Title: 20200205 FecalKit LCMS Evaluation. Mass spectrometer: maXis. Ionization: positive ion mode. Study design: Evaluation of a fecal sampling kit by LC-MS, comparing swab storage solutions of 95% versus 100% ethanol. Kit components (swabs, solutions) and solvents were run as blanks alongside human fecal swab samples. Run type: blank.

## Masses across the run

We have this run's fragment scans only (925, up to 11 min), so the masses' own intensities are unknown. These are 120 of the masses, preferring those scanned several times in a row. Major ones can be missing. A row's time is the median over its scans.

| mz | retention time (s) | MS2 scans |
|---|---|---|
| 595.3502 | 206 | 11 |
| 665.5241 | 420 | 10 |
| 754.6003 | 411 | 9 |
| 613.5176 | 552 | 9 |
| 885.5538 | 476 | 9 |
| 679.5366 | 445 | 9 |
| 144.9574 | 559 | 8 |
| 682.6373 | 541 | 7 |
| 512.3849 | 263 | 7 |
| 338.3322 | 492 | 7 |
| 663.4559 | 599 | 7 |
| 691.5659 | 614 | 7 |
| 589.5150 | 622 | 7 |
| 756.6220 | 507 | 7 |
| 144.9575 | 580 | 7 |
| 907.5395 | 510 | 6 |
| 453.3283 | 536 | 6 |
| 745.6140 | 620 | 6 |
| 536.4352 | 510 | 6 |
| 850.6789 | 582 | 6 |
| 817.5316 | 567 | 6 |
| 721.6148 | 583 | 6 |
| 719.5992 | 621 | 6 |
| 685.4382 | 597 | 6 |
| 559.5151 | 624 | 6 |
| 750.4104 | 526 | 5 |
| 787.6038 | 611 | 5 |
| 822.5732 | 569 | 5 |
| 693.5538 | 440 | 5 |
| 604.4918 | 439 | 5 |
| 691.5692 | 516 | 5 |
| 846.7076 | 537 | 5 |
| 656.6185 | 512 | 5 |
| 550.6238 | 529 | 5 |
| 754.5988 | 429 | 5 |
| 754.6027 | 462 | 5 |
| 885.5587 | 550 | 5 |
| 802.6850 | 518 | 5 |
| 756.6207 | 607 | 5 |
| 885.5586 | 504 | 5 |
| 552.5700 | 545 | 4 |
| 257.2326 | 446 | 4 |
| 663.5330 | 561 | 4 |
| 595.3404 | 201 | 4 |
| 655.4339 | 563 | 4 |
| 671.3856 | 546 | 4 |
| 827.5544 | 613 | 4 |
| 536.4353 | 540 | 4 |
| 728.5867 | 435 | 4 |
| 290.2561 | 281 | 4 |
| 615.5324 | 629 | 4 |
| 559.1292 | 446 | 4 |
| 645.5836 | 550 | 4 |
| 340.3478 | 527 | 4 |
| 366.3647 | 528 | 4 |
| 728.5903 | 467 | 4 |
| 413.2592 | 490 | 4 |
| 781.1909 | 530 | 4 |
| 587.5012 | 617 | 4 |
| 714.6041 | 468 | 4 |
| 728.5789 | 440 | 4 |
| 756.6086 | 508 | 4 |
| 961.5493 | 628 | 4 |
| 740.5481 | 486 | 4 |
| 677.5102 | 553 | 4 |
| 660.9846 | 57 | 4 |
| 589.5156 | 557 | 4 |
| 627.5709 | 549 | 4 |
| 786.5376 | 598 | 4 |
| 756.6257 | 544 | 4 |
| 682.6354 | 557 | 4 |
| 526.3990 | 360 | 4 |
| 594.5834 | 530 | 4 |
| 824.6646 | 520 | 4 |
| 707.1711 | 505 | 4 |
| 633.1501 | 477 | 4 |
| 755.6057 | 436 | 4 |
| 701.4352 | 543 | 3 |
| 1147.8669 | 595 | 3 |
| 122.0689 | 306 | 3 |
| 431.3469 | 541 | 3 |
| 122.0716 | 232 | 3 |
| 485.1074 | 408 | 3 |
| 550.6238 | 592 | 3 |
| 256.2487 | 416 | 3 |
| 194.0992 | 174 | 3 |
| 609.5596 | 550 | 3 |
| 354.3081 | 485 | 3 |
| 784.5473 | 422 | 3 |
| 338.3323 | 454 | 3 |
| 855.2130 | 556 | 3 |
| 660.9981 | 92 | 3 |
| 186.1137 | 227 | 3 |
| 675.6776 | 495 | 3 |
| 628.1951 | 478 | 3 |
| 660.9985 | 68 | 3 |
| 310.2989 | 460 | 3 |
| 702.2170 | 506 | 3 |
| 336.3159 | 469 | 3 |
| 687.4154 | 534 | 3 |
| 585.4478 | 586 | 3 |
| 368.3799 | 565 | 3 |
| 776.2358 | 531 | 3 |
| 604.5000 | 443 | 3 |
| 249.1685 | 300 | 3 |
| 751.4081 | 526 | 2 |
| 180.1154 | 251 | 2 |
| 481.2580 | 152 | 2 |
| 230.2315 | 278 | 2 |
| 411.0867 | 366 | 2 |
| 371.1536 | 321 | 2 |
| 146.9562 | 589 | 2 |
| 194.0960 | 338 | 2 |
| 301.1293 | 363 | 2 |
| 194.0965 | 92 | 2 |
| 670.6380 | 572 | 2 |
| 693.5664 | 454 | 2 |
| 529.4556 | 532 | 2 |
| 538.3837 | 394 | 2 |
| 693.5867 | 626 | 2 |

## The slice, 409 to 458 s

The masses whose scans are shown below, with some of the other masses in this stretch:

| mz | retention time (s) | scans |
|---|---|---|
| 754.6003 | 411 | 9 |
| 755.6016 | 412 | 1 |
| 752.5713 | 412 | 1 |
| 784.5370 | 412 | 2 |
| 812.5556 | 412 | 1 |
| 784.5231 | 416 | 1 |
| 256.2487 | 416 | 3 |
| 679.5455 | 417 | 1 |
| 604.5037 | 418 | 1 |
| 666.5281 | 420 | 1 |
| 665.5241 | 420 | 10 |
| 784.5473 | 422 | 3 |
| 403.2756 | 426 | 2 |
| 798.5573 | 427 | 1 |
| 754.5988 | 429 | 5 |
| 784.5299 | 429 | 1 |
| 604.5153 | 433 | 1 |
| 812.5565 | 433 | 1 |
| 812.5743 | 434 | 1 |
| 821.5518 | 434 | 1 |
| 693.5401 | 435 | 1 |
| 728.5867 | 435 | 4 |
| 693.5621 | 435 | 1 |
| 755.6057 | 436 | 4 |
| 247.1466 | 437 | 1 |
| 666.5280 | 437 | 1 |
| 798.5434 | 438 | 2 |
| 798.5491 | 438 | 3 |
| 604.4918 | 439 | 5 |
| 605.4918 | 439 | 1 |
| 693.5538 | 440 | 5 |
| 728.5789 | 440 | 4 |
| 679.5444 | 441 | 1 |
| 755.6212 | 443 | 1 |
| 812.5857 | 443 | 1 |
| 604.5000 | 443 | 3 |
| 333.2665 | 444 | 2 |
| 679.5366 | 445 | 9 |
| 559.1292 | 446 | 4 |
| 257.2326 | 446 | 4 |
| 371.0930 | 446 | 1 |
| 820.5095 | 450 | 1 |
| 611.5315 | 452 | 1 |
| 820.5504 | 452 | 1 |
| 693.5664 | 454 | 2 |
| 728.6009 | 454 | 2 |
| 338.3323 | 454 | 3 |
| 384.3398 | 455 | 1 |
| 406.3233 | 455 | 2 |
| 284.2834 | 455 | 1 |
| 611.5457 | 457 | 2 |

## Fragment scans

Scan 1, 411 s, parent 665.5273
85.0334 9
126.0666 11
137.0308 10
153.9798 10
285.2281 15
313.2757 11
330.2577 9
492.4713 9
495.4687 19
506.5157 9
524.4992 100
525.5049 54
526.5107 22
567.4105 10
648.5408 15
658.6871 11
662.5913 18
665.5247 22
Ion formula probably C35H74N2O7P+.

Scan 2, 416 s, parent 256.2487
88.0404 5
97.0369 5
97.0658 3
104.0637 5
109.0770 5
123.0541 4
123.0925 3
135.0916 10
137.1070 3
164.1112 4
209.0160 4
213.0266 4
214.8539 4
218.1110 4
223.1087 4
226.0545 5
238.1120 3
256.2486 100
No confident formula. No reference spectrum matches.

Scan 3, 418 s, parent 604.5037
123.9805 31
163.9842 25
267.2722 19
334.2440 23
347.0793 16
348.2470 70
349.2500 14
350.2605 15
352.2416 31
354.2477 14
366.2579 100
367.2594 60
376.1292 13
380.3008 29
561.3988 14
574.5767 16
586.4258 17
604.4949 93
No confident formula. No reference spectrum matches.

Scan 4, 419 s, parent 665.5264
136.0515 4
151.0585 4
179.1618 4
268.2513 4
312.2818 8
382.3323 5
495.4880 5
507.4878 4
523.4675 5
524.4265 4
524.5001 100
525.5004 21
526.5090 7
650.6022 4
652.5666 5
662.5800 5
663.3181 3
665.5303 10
Ion formula probably C35H74N2O7P+.

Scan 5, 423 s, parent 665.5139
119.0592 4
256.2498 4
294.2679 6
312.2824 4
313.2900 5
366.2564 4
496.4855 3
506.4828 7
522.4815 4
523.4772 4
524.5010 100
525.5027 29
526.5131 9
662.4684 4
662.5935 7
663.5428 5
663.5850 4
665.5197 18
Formula candidates: C38H69N2O7+ 0.19. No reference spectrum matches.

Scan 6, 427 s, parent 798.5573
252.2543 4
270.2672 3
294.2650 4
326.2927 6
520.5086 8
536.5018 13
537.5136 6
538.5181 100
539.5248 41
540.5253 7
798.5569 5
A weak lead: PI-Cer 34:0;O3, C40H80NO12P, [M+H]+.
Peaks: m/z 798.5569 C40H81NO12P+ (precursor) | m/z 538.5181 C34H68NO3+ | m/z 536.5018 C34H66NO3+ | m/z 520.5086 C34H66NO2+

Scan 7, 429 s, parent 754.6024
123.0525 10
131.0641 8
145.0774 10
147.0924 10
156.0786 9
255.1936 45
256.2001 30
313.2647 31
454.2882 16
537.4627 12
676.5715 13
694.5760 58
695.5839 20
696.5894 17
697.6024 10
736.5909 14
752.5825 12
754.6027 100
Mass differences fit H2O to 736.5909, C2H4O2 to 694.5760. No confident formula. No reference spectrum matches.

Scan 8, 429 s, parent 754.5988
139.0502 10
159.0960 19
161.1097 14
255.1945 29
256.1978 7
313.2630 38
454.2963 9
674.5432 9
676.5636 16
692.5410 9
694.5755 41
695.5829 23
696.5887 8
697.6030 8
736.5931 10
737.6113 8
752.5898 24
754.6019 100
Mass differences fit C2H4O2 to 694.5755. By mass alone: 139.0502 C6H7N2O2+. No confident formula. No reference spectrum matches.

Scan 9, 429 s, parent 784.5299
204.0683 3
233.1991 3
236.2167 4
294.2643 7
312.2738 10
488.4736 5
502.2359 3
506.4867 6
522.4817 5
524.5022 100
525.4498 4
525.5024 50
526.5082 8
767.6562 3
A weak lead: SHexCer 33:0;O3, C39H77NO12S, [M+H]+.
Peaks: m/z 525.5024 C37H65O+ | m/z 524.5022 C33H66NO3+

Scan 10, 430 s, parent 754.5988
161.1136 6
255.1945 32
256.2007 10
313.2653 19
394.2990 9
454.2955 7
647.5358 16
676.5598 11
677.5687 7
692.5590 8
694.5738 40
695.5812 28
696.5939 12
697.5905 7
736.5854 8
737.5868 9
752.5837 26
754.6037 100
Mass differences fit H2O to 736.5854, C2H4O2 to 694.5738. No confident formula. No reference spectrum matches.

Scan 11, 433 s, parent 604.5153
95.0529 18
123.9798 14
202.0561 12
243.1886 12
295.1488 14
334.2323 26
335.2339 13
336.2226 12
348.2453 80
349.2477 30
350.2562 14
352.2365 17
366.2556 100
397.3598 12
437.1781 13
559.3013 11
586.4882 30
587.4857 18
Mass differences fit NH3 to 587.4857. No confident formula. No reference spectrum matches.

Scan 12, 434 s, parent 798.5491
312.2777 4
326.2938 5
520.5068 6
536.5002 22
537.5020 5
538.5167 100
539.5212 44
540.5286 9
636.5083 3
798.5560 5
Probably PI-Cer 34:0;O3, C40H80NO12P, as [M+H]+.
Peaks: m/z 798.5560 C40H81NO12P+ (precursor) | m/z 538.5167 C34H68NO3+ | m/z 520.5068 C34H66NO2+

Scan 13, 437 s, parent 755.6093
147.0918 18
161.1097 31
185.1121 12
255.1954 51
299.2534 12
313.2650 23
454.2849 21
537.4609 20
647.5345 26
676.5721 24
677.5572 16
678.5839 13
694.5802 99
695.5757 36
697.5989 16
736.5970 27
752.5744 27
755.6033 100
Mass differences fit C6H6 to 677.5572. By mass alone: 147.0918 C9H11N2+. Formula candidates: C43H84N2O6P+ 0.23. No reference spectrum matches.

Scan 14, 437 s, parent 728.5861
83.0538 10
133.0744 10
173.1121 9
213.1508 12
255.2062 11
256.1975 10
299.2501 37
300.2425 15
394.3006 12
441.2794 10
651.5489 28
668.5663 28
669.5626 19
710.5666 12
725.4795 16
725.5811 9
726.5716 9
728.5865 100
No confident formula. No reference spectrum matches.

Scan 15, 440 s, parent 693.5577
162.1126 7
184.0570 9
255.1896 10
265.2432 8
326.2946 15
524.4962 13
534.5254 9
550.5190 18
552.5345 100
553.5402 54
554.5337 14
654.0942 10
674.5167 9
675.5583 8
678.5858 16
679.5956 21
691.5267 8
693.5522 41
Ion formula probably C37H78N2O7P+.
Peaks: m/z 693.5522 C37H78N2O7P+ (precursor) | m/z 552.5345 C35H70NO3+ | m/z 550.5190 C35H68NO3+ | m/z 534.5254 C35H68NO2+ | m/z 162.1126 C7H16NO3+

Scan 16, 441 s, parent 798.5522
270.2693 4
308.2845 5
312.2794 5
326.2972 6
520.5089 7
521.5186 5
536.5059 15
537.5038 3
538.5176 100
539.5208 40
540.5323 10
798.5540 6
Probably PI-Cer 34:0;O3, C40H80NO12P, as [M+H]+.
Peaks: m/z 798.5540 C40H81NO12P+ (precursor) | m/z 540.5323 C34H70NO3+ | m/z 538.5176 C34H68NO3+ | m/z 536.5059 C34H66NO3+ | m/z 520.5089 C34H66NO2+

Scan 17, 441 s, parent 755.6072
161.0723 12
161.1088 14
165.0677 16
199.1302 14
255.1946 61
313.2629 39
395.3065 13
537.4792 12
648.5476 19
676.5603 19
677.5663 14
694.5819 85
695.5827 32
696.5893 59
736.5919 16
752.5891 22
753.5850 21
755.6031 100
No confident formula. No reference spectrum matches.

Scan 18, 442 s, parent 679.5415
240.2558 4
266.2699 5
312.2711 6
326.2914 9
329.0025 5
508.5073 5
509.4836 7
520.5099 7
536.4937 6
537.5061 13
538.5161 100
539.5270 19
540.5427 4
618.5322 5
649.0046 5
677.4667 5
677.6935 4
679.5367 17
Ion formula probably C36H76N2O7P+.

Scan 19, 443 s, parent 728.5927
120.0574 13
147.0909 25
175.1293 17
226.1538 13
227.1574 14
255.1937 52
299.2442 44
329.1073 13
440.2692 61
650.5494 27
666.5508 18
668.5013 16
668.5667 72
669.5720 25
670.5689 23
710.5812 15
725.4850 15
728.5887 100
Mass differences fit H2O to 710.5812, C2H4O2 to 668.5667. By mass alone: 147.0909 C9H11N2+. No confident formula. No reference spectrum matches.

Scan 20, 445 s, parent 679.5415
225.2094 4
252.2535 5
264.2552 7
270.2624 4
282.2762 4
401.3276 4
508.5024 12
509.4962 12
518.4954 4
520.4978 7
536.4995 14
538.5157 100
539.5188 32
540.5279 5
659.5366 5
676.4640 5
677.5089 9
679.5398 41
Ion formula probably C36H76N2O7P+.

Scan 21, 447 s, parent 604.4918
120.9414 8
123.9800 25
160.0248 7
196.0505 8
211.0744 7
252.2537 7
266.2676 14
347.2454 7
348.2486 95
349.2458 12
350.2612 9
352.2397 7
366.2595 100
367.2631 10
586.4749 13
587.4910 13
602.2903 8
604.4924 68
No confident formula. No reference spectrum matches.

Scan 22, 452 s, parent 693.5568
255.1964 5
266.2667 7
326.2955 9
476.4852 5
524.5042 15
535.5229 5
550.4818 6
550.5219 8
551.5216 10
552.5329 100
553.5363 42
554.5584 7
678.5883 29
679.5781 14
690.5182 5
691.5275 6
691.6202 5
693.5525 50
A weak lead: PE-Cer 35:0;O3, C37H77N2O7P, [M+H]+.
Peaks: m/z 693.5525 C37H78N2O7P+ (precursor) | m/z 552.5329 C35H70NO3+ | m/z 550.5219 C35H68NO3+ | m/z 550.4818 C34H64NO4+ | m/z 524.5042 C33H66NO3+ | m/z 476.4852 C32H62NO+ | m/z 255.1964 C15H27O3+

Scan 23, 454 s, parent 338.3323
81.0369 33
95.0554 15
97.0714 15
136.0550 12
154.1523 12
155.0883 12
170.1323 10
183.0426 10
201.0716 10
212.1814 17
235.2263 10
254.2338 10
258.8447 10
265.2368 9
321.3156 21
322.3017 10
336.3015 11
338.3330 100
No confident formula. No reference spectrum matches.

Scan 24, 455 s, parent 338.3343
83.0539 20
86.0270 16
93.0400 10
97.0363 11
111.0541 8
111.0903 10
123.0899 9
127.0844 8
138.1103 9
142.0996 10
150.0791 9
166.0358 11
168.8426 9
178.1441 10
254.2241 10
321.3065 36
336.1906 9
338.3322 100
Mass differences fit NH3 to 321.3065. No confident formula. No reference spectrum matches.

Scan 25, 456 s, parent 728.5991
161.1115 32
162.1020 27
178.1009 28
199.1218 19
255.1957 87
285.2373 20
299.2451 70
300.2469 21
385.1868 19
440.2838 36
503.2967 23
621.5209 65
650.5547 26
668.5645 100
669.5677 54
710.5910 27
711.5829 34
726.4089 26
By mass alone: 162.1020 C9H12N3+. No confident formula. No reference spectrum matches.

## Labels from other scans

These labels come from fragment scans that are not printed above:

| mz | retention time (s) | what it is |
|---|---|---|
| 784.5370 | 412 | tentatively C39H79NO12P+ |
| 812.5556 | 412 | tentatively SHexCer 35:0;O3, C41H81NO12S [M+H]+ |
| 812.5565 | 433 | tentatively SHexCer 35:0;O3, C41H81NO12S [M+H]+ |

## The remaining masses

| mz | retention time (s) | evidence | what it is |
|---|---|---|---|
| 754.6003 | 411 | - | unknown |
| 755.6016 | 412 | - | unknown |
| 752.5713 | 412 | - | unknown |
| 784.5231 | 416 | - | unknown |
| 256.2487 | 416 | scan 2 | unknown |
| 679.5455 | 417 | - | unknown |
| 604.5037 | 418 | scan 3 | unknown |
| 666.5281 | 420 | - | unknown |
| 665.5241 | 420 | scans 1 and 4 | tentatively C35H74N2O7P+ |
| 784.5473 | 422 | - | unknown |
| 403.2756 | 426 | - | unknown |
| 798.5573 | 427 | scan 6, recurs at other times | tentatively PI-Cer 34:0;O3, C40H80NO12P [M+H]+ (perhaps background, or a peak's tail) |
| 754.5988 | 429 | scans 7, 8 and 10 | unknown |
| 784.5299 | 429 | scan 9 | tentatively SHexCer 33:0;O3, C39H77NO12S [M+H]+ |
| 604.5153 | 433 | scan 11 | unknown |
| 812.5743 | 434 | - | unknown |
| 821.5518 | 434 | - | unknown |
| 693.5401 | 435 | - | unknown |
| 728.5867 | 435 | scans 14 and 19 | unknown |
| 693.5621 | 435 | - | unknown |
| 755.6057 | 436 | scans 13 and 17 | unknown |
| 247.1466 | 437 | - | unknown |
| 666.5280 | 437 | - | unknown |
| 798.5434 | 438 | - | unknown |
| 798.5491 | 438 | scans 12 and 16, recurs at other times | likely PI-Cer 34:0;O3, C40H80NO12P [M+H]+ (perhaps background, or a peak's tail) |
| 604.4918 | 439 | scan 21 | unknown |
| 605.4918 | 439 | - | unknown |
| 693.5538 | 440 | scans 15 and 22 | tentatively PE-Cer 35:0;O3, C37H77N2O7P [M+H]+ |
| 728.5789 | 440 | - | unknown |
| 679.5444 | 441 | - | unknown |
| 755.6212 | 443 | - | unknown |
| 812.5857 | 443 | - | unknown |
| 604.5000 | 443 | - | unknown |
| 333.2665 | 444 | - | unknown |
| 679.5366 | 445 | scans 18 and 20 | tentatively C36H76N2O7P+ |
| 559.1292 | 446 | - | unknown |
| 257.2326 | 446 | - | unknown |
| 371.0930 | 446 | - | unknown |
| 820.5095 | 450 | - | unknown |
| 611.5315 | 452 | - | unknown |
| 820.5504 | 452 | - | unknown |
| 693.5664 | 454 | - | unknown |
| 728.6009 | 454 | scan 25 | unknown |
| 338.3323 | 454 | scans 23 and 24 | unknown |
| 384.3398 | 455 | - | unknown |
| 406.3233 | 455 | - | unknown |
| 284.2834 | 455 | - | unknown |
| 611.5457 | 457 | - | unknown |